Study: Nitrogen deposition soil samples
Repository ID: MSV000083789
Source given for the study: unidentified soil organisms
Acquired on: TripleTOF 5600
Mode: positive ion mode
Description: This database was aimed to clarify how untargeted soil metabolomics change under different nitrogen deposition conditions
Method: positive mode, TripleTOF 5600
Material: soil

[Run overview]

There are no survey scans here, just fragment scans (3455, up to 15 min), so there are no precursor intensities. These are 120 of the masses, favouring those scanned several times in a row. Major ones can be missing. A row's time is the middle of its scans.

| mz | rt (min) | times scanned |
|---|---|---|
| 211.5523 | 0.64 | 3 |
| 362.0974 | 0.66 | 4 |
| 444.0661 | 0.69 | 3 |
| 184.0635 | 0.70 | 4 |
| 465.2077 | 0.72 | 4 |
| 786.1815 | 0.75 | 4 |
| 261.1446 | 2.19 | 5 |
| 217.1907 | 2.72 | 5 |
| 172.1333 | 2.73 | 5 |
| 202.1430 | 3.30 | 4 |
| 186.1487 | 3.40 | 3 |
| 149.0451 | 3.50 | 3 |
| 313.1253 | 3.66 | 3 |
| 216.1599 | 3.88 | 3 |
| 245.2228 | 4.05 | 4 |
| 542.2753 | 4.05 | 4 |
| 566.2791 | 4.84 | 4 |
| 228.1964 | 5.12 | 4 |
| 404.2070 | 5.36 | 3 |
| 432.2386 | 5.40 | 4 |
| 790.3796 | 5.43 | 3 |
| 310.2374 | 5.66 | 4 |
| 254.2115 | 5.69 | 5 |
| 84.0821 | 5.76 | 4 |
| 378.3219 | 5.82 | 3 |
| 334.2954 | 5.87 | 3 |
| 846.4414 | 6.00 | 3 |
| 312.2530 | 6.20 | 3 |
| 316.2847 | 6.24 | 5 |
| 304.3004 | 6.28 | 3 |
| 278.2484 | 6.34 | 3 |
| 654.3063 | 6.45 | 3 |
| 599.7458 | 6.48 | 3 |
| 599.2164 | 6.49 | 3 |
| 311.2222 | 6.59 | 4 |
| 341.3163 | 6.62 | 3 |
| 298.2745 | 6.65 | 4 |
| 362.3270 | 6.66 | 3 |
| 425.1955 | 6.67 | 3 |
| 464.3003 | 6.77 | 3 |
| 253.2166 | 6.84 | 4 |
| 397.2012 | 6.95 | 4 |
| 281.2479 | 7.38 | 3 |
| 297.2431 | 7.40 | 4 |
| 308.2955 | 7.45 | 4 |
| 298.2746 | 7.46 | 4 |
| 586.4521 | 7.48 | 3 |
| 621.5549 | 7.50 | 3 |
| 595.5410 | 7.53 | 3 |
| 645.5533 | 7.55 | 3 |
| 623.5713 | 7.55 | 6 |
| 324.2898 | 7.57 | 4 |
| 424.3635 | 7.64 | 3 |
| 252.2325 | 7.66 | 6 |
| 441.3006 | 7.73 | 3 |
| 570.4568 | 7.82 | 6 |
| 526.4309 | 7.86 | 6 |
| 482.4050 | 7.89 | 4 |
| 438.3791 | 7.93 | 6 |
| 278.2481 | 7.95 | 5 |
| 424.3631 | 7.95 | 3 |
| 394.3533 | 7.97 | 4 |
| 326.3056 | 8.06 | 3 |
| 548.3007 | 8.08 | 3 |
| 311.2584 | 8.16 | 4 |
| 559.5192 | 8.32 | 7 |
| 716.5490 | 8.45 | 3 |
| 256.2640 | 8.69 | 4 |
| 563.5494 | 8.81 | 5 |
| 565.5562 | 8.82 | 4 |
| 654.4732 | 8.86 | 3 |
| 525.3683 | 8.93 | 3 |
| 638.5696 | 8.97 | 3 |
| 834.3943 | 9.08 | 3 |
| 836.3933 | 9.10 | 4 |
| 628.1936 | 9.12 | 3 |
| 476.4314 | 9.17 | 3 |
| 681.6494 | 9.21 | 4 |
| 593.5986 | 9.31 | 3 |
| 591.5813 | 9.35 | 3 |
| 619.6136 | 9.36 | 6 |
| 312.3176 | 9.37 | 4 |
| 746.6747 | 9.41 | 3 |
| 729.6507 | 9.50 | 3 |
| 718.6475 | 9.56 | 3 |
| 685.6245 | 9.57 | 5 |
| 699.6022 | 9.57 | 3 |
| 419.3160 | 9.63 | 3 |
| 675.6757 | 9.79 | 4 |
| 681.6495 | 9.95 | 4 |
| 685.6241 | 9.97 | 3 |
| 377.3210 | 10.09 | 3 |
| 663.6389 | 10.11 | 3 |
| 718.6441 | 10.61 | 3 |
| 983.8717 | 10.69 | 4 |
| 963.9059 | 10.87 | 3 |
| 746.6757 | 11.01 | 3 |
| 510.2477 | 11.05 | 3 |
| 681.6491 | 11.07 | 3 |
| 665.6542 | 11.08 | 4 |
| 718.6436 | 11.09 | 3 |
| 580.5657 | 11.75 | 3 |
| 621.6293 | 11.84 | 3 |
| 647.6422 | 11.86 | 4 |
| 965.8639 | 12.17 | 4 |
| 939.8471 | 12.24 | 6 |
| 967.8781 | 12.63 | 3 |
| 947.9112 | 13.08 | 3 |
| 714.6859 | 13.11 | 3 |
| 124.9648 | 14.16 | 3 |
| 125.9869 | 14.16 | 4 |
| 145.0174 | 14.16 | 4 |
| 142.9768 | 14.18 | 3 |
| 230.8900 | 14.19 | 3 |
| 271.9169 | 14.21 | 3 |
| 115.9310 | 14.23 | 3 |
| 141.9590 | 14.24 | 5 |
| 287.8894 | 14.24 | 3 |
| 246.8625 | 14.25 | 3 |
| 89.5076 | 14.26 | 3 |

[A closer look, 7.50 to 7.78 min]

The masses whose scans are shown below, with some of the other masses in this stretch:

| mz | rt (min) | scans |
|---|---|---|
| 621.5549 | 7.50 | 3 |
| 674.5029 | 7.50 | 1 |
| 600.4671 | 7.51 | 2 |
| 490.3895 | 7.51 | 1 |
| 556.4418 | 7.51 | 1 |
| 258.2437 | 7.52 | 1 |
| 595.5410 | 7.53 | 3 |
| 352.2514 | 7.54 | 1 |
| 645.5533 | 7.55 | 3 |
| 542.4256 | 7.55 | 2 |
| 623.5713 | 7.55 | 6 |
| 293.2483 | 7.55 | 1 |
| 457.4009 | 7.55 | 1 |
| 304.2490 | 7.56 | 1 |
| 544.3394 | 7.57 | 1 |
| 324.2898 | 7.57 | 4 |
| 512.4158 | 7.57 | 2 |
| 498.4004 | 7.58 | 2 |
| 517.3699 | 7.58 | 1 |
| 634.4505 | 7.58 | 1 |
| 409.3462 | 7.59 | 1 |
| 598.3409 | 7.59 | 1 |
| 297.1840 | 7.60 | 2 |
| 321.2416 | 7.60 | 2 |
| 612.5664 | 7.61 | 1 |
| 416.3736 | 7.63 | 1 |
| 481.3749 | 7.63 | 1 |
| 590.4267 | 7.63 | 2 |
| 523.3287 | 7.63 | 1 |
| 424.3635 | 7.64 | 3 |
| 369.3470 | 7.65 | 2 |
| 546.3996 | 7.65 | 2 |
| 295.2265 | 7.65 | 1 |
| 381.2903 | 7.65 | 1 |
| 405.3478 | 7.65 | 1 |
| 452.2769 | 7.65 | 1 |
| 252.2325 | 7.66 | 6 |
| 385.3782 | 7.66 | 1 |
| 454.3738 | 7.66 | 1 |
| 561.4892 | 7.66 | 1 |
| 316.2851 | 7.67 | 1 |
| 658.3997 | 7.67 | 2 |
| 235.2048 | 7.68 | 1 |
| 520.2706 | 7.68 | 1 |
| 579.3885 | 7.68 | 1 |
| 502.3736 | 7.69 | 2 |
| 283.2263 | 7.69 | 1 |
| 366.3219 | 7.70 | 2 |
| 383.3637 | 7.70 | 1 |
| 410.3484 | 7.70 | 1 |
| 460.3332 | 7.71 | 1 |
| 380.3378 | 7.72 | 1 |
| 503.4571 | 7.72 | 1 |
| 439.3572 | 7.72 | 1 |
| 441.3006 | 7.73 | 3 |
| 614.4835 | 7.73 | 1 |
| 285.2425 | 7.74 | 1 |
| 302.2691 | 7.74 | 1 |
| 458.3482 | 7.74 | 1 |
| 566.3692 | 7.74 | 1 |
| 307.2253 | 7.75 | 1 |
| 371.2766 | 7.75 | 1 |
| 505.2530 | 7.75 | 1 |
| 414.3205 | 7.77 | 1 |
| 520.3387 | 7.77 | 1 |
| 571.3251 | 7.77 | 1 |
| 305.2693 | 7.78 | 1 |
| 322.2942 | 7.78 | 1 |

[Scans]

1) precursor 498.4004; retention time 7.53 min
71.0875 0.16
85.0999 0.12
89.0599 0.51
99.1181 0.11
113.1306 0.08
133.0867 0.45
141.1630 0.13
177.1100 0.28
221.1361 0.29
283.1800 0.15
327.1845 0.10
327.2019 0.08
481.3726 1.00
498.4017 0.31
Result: [M+NH4]+ of C25H52O8; a weak lead is CCCCCCCCCCCOCCOCCOCCOCCOCCOCCOCCO or something close to it. Estimated probability 0.51. Class: Organooxygen compounds.
Annotated peaks:
  85.0999 C6H13+
  89.0599 C4H9O2+
  99.1181 C7H15+
  133.0867 C6H13O3+
  141.1630 C10H21+
  327.2019 C14H31O8+ (C11H25N lost)
  481.3726 C25H53O8+ (NH3 lost)
  498.4017 C25H56NO8+ precursor

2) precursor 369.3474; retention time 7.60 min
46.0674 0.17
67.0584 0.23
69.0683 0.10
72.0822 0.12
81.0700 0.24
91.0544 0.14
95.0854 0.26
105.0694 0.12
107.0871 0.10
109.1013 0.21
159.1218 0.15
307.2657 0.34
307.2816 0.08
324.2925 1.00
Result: The ion is C22H45N2O2+. Estimated probability 0.99.
Annotated peaks:
  72.0822 C4H10N+
  81.0700 C6H9+
  91.0544 C7H7+
  95.0854 C7H11+
  105.0694 C8H9+
  107.0871 C8H11+
  109.1013 C8H13+
  324.2925 C20H38NO2+ (C2H7N lost)

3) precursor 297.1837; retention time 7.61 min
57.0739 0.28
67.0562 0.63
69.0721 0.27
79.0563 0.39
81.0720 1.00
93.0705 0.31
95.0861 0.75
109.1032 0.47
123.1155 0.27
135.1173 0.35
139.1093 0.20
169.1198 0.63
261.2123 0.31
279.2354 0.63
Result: Tentative composition C20H25O2+. This spectrum alone may not be enough to confirm it. Much of the strong signal is not assigned to this ion.

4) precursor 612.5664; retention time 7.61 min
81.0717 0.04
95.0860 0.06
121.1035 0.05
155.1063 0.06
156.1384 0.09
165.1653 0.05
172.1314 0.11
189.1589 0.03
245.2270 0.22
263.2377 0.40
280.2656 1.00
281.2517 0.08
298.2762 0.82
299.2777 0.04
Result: The ion is C36H74N3O4+. Another ion of the same compound would help confirm this. Estimated probability 0.93.
Annotated peaks:
  95.0860 C7H11+
  155.1063 C9H15O2+
  156.1384 C9H18NO+
  165.1653 C12H21+
  245.2270 C18H29+
  263.2377 C18H31O+
  280.2656 C18H34NO+
  298.2762 C18H36NO2+

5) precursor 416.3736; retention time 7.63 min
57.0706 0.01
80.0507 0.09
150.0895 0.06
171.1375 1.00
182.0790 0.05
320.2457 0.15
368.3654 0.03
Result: Tentative formulas, best first: C24H50NO4+, score 0.54. Assuming C24H50NO4+: assigned ions: 171.1375 C10H19O2+, 80.0507 C5H6N+.

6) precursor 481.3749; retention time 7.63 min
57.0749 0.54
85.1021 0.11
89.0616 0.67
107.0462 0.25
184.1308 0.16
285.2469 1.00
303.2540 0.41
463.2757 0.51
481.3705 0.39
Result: Comes out with scan 1, and together they fit one molecule, C25H52O8, as [M+NH4]+ there and [M+H]+ here. So this ion is probably C25H53O8+.

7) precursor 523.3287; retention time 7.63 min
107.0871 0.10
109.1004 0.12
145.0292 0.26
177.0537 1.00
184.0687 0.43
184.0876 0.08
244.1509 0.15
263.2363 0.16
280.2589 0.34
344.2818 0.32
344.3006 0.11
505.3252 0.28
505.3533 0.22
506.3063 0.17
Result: The ion is C29H47O8+. This scan alone may not settle the call.

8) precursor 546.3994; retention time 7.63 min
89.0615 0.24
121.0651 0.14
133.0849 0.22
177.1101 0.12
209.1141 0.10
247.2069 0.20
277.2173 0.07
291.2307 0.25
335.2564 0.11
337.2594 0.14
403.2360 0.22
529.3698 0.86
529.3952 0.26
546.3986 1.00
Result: The ion is C29H56NO8+. Estimated probability 0.96.
Annotated peaks:
  121.0651 C8H9O+
  247.2069 C17H27O+
  277.2173 C18H29O2+
  291.2307 C19H31O2+
  337.2594 C17H37O6+
  403.2360 C20H35O8+ (C9H21N lost)
  529.3698 C29H53O8+ (NH3 lost)
  546.3986 C29H56NO8+ precursor

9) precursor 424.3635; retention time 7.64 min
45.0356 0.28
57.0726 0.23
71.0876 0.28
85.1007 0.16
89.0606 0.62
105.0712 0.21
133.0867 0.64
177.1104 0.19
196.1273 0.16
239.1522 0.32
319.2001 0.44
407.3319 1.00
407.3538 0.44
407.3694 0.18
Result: The ion is C22H50NO6+. This scan alone may not settle the call.

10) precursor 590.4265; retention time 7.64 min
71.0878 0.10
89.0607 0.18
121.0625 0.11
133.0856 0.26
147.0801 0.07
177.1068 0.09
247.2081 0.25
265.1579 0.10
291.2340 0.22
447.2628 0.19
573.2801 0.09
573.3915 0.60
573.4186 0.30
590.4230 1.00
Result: The ion is C31H60NO9+.

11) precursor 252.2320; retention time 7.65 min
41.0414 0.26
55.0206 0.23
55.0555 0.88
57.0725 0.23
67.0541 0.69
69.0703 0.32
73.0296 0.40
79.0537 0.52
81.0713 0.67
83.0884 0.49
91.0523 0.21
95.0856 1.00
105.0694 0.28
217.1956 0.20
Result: The ion is C16H30NO+. Estimated probability 0.95.
Annotated peaks:
  55.0555 C4H7+ (C12H23NO lost)
  67.0541 C5H7+ (C11H23NO lost)
  69.0703 C5H9+ (C11H21NO lost)
  79.0537 C6H7+ (C10H23NO lost)
  81.0713 C6H9+ (C10H21NO lost)
  95.0856 C7H11+ (C9H19NO lost)
  105.0694 C8H9+
  217.1956 C16H25+ (H2O + NH3 lost)

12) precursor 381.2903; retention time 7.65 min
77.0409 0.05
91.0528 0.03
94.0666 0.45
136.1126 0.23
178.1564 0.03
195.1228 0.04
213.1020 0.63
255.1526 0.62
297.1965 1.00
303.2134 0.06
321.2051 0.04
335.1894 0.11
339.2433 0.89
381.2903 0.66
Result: [M+H]+ of C25H36N2O; a weak lead is 1,3-bis[2,6-di(propan-2-yl)phenyl]urea, CC(C)c1cccc(C(C)C)c1NC(=O)Nc1c(C(C)C)cccc1C(C)C or something close to it. Estimated probability 0.52. Class: Benzene and substituted derivatives.
Annotated peaks:
  94.0666 C6H8N+
  136.1126 C9H14N+
  213.1020 C13H13N2O+ (C12H24 lost)
  297.1965 C19H25N2O+ (C6H12 lost)
  303.2134 C23H27+
  339.2433 C22H31N2O+ (C3H6 lost)
  381.2903 C25H37N2O+ precursor
Candidates for C25H36N2O [M+H]+, with the chance of each:
  1,3-bis[2,6-di(propan-2-yl)phenyl]urea, CC(C)c1cccc(C(C)C)c1NC(=O)Nc1c(C(C)C)cccc1C(C)C: 0.37
  none of these: 0.63

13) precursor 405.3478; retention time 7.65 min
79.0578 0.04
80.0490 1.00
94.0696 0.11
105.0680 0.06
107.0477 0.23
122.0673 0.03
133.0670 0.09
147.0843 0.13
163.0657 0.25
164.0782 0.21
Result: Tentative composition C25H45N2O2+. This scan alone may not settle the call. Estimated probability 0.78.
Annotated peaks:
  80.0490 C5H6N+

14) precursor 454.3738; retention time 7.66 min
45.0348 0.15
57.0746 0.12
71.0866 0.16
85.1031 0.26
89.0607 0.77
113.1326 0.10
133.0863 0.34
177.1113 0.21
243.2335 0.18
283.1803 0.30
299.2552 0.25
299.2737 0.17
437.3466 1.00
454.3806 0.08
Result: C23H52NO7+; most likely C23H48O7 as [M+NH4]+. No structure assigned. Estimated probability 0.97. Class: Organooxygen compounds.
Annotated peaks:
  45.0348 C2H5O+
  71.0866 C5H11+
  89.0607 C4H9O2+
  113.1326 C8H17+
  133.0863 C6H13O3+
  177.1113 C8H17O4+
  243.2335 C15H31O2+
  437.3466 C23H49O7+ (NH3 lost)
Candidates for C23H48O7 [M+NH4]+, with the chance of each:
  CCCCCCCCCCCOCCOCCOCCOCCOCCOCCO: 0.44
  none of these: 0.56

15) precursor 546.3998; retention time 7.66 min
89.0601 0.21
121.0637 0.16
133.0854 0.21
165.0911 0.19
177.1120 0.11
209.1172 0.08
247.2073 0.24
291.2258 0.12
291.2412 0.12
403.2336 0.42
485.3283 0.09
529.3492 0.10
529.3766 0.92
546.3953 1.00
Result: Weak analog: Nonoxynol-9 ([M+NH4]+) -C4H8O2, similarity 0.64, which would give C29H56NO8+. Losses from the precursor: NH3 to 529.3766. Small ions: 89.0601 C4H9O2+. Possible markers: 89.0601 (polyethylene glycol unit).

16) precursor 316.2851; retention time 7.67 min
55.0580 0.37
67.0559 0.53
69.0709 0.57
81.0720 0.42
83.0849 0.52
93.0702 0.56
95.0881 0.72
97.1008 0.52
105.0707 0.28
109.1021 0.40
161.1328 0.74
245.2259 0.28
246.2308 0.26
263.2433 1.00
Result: The ion is C18H38NO3+. Estimated probability 1.00. Class: Fatty Acyls.
Annotated peaks:
  69.0709 C5H9+
  83.0849 C6H11+
  93.0702 C7H9+
  97.1008 C7H13+
  105.0707 C8H9+
  109.1021 C8H13+
  161.1328 C12H17+
  245.2259 C18H29+

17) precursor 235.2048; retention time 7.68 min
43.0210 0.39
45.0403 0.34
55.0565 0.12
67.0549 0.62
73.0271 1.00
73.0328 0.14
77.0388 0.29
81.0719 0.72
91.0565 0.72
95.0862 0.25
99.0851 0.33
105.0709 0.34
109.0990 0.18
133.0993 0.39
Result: Small ions: 105.0709 C8H9+, 95.0862 C7H11+, 77.0388 C6H5+, 67.0549 C5H7+.

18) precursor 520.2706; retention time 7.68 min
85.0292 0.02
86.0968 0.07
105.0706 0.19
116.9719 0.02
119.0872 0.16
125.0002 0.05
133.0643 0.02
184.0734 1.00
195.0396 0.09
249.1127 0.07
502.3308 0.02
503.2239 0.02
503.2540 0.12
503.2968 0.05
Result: Small ions: 105.0706 C8H9+, 86.0968 C5H12N+.

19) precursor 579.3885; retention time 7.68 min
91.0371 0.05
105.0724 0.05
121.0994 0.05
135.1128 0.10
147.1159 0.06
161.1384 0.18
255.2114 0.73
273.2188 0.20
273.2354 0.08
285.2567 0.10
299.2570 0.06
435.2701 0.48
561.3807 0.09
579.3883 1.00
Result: The ion is C33H55O8+. This scan alone may not settle the call.

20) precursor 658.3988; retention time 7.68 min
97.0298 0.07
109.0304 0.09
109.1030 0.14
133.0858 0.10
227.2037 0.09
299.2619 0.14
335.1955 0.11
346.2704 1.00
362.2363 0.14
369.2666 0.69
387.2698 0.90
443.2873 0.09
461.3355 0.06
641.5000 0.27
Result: Small ions: 97.0298 C5H5O2+.

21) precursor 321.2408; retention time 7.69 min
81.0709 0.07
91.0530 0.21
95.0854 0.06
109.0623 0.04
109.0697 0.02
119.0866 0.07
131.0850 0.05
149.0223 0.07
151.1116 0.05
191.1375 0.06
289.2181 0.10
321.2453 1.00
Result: The ion is C20H33O3+. This scan alone may not settle the call. Estimated probability 0.94.
Annotated peaks:
  81.0709 C6H9+
  91.0530 C7H7+
  95.0854 C7H11+
  119.0866 C9H11+
  131.0850 C10H11+ (C10H22O3 lost)
  151.1116 C10H15O+ (C10H18O2 lost)
  289.2181 C19H29O2+ (CH4O lost)
  321.2453 C20H33O3+ precursor

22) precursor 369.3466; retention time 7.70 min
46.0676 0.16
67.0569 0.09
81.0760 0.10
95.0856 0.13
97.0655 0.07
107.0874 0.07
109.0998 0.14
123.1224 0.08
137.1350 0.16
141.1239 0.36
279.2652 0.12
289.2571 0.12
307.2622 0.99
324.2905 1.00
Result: The ion is C22H45N2O2+. This scan alone may not settle the call. Much of the strong signal is not assigned to this ion.

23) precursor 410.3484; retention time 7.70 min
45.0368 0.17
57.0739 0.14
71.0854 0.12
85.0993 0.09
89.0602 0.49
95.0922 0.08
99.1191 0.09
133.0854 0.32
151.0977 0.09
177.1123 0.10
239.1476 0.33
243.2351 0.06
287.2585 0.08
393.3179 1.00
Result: The ion is C21H48NO6+. This scan alone may not settle the call.

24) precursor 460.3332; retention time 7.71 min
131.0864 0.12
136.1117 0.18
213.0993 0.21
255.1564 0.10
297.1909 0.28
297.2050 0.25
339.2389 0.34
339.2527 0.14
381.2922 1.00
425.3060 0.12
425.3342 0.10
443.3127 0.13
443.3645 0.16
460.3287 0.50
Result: Small ions: 131.0864 C10H11+.

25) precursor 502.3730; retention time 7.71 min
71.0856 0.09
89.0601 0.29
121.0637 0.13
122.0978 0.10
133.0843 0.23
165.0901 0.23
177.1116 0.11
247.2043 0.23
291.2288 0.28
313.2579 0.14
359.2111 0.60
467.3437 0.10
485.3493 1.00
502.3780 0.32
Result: C27H52NO7+; most likely C27H48O7 as [M+NH4]+. No structure assigned. Estimated probability 0.87. Class: Benzene and substituted derivatives.
Annotated peaks:
  71.0856 C5H11+
  121.0637 C8H9O+
  165.0901 C10H13O2+
  247.2043 C17H27O+
  485.3493 C27H49O7+ (NH3 lost)
  502.3780 C27H52NO7+ precursor
Candidates for C27H48O7 [M+NH4]+, with the chance of each:
  CCCCCCC(C)(C)c1ccc(OCCOCCOCCOCCOCCOCCO)cc1: 0.13
  CCCCCCCCCc1ccc(OCCOCCOCCOCCOCCOCCO)cc1: 0.12
  none of these: 0.75

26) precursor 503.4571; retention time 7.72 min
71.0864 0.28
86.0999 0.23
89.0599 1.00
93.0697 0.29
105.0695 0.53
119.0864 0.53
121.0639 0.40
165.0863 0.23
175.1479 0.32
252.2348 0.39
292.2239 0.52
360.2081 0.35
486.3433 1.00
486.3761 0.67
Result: The ion is C32H59N2O2+. Another ion of the same compound would help confirm this. Estimated probability 0.92.
Annotated peaks:
  71.0864 C5H11+
  93.0697 C7H9+
  105.0695 C8H9+
  119.0864 C9H11+
  121.0639 C8H9O+
  175.1479 C13H19+
  252.2348 C16H30NO+

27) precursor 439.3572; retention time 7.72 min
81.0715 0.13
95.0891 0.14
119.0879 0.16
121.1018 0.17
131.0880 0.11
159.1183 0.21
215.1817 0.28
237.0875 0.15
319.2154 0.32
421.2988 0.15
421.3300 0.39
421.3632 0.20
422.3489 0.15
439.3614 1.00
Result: Tentative composition C30H47O2+.

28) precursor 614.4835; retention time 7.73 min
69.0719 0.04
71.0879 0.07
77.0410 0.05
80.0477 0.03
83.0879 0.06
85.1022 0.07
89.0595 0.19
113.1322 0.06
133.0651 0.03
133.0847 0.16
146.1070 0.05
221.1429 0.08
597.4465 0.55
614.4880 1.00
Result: Tentative composition C31H68NO10+.

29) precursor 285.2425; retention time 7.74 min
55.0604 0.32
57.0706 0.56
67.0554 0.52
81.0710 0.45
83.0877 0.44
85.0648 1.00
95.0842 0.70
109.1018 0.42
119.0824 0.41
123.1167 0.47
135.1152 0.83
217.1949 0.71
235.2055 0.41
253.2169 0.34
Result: The ion is C17H33O3+. Estimated probability 1.00.
Annotated peaks:
  57.0706 C4H9+
  67.0554 C5H7+
  81.0710 C6H9+
  85.0648 C5H9O+
  109.1018 C8H13+ (C9H20O3 lost)
  123.1167 C9H15+ (C8H18O3 lost)
  217.1949 C16H25+
  235.2055 C16H27O+
  253.2169 C16H29O2+ (CH4O lost)

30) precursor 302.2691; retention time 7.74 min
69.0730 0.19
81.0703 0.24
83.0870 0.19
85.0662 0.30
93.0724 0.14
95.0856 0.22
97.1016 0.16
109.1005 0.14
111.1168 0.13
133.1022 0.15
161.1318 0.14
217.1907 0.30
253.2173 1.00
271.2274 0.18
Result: C17H36NO3+; most likely C17H32O3 as [M+NH4]+. No structure assigned. Estimated probability 0.95. Class: Fatty Acyls.
Annotated peaks:
  81.0703 C6H9+
  83.0870 C6H11+
  85.0662 C5H9O+
  95.0856 C7H11+
  97.1016 C7H13+
  109.1005 C8H13+
  111.1168 C8H15+ (C9H21NO3 lost)
  133.1022 C10H13+
  161.1318 C12H17+
  253.2173 C16H29O2+
  271.2274 C16H31O3+ (CH5N lost)
Candidates for C17H32O3 [M+NH4]+, with the chance of each:
  methyl 12-oxohexadecanoate, CCCCC(=O)CCCCCCCCCCC(=O)OC: 0.27
  none of these: 0.73

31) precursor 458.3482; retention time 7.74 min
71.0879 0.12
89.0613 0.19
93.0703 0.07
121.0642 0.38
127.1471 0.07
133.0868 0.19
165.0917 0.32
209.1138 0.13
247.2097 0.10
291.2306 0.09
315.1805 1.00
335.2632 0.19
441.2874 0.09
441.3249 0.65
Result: [M+NH4]+ of C25H44O6; a weak lead is CCCCCCC(C)(C)c1ccc(OCCOCCOCCOCCOCCO)cc1 or something close to it. Estimated probability 0.52. Class: Benzene and substituted derivatives.
Annotated peaks:
  93.0703 C7H9+
  121.0642 C8H9O+
  127.1471 C9H19+
  165.0917 C10H13O2+
  315.1805 C16H27O6+ (C9H21N lost)
  441.3249 C25H45O6+ (NH3 lost)
Candidates for C25H44O6 [M+NH4]+, with the chance of each:
  CCCCCCC(C)(C)c1ccc(OCCOCCOCCOCCOCCO)cc1: 0.40
  CCCCCCCCCc1ccc(OCCOCCOCCOCCOCCO)cc1: 0.06
  CCC(C)CCC(CC)c1ccc(OCCOCCOCCOCCOCCO)cc1: 0.04
  CCCCCC(C)(CC)c1ccc(OCCOCCOCCOCCOCCO)cc1: 0.04
  none of these: 0.46

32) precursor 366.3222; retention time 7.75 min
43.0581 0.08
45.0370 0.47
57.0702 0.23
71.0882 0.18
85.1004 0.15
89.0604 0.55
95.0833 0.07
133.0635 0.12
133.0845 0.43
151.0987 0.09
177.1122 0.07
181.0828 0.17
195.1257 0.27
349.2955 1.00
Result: C19H44NO5+; most likely C19H40O5 as [M+NH4]+. No structure assigned. Estimated probability 0.91. Class: Organooxygen compounds. This scan alone may not settle the call.
Annotated peaks:
  57.0702 C4H9+
  85.1004 C6H13+
  349.2955 C19H41O5+ (NH3 lost)
Candidates for C19H40O5 [M+NH4]+, with the chance of each:
  2-[2-[2-(2-undecoxyethoxy)ethoxy]ethoxy]ethanol, CCCCCCCCCCCOCCOCCOCCOCCO: 0.11
  2-[2-[2-[2-(8-methyldecoxy)ethoxy]ethoxy]ethoxy]ethanol, CCC(C)CCCCCCCOCCOCCOCCOCCO: 0.03
  none of these: 0.86

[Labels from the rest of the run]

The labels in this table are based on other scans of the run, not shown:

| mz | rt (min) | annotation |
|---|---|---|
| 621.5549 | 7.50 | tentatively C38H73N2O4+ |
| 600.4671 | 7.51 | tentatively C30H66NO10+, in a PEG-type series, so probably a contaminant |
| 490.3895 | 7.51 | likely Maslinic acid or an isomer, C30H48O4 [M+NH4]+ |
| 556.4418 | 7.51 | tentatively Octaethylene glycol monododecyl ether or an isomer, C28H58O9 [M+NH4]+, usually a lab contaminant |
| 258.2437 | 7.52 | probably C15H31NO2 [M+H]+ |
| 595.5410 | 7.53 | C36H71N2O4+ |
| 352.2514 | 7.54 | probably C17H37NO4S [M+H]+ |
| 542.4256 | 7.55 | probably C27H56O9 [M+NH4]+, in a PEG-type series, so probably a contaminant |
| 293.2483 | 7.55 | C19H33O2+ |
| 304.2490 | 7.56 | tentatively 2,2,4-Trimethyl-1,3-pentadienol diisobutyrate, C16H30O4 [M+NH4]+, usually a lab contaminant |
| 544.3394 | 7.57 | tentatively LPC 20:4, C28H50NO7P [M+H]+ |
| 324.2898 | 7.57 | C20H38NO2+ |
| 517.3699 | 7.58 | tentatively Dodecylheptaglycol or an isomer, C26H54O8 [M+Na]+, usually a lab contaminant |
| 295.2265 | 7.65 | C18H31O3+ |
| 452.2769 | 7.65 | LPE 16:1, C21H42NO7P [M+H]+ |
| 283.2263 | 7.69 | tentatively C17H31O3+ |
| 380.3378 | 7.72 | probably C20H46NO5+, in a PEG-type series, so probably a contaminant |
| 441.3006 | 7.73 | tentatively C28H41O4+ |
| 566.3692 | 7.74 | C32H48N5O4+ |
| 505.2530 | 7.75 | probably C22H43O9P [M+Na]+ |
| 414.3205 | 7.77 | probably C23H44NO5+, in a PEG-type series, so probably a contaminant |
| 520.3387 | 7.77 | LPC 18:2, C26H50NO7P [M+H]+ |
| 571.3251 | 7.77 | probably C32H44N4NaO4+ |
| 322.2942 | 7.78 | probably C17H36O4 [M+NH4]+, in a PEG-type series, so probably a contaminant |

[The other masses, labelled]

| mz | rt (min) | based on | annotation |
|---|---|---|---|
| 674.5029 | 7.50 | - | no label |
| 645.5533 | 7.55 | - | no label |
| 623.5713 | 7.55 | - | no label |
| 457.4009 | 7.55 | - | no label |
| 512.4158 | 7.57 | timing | probably [M+NH4]+ of the molecule that gives 517.3699 (tentatively Dodecylheptaglycol or an isomer), usually a lab contaminant |
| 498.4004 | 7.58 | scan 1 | tentatively CCCCCCCCCCCOCCOCCOCCOCCOCCOCCOCCO or an isomer, C25H52O8 [M+NH4]+, usually a lab contaminant |
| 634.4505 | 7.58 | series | likely an ethoxylated polymer, one of a series 44.026 Da apart in neutral mass |
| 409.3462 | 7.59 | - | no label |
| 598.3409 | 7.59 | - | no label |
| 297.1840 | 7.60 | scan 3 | tentatively C20H25O2+ (the spectrum may be mixed) |
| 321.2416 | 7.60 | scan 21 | probably C20H33O3+ |
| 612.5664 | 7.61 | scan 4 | probably C36H74N3O4+ |
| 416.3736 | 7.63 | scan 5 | no label |
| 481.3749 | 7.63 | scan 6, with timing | probably [M+H]+ of the molecule that gives 498.4004 (tentatively CCCCCCCCCCCOCCOCCOCCOCCOCCOCCOCCO or an isomer), usually a lab contaminant |
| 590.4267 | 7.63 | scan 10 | probably C31H60NO9+, in a PEG-type series, so probably a contaminant |
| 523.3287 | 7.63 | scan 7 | probably C29H47O8+ |
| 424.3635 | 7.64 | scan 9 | probably C22H50NO6+, in a PEG-type series, so probably a contaminant |
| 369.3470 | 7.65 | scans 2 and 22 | C22H45N2O2+ |
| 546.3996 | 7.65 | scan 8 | C29H56NO8+, in a PEG-type series, so probably a contaminant |
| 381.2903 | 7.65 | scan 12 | tentatively 1,3-bis[2,6-di(propan-2-yl)phenyl]urea or an isomer, C25H36N2O [M+H]+, usually a lab contaminant |
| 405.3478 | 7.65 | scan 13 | tentatively C25H45N2O2+ |
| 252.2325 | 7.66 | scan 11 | C16H30NO+ |
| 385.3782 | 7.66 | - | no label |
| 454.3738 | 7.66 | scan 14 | probably C23H48O7 [M+NH4]+, in a PEG-type series, so probably a contaminant |
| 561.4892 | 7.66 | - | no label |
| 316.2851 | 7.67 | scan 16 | C18H38NO3+ |
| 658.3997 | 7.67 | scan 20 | no label |
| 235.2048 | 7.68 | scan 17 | no label |
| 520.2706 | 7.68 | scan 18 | no label |
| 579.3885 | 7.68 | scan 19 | probably C33H55O8+ |
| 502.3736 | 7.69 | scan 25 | probably C27H48O7 [M+NH4]+, in a PEG-type series, so probably a contaminant |
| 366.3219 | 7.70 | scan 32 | probably C19H40O5 [M+NH4]+, in a PEG-type series, so probably a contaminant |
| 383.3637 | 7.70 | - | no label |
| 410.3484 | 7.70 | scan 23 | probably C21H48NO6+, in a PEG-type series, so probably a contaminant |
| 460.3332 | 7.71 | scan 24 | no label |
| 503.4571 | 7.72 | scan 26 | probably C32H59N2O2+ |
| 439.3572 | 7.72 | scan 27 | tentatively C30H47O2+ |
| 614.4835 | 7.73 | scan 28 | tentatively C31H68NO10+, in a PEG-type series, so probably a contaminant |
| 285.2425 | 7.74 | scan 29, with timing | probably [M+H]+ of the molecule that gives 302.2691 (C17H32O3) |
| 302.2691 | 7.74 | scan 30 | probably C17H32O3 [M+NH4]+ |
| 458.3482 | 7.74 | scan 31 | tentatively CCCCCCC(C)(C)c1ccc(OCCOCCOCCOCCOCCO)cc1 or an isomer, C25H44O6 [M+NH4]+, usually a lab contaminant |
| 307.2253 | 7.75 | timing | probably [M+Na]+ of the molecule that gives 302.2691 (C17H32O3) |
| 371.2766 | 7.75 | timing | probably [M+Na]+ of the molecule that gives 366.3219 (C19H40O5), in a PEG-type series, so probably a contaminant |
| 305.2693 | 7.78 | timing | probably [M+H]+ of the molecule that gives 322.2942 (C17H36O4), in a PEG-type series, so probably a contaminant |

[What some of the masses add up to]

- At 7.58 min, 2 masses probably come from one molecule, tentatively CCCCCCCCCCCOCCOCCOCCOCCOCCOCCOCCO or an isomer (C25H52O8), usually a lab contaminant: 498.4004 [M+NH4]+ and 481.3749 [M+H]+.
- At 7.58 min, 2 masses probably come from one molecule, tentatively Dodecylheptaglycol or an isomer (C26H54O8), usually a lab contaminant: 517.3699 [M+Na]+ and 512.4158 [M+NH4]+.
- At 7.70 min, 2 masses probably come from one molecule, C19H40O5, in a PEG-type series, so probably a contaminant: 366.3219 [M+NH4]+ and 371.2766 [M+Na]+.
- At 7.74 min, 3 masses probably come from one molecule, C17H32O3: 302.2691 [M+NH4]+, 285.2425 [M+H]+ and 307.2253 [M+Na]+.
- At 7.78 min, 2 masses probably come from one molecule, C17H36O4, in a PEG-type series, so probably a contaminant: 322.2942 [M+NH4]+ and 305.2693 [M+H]+.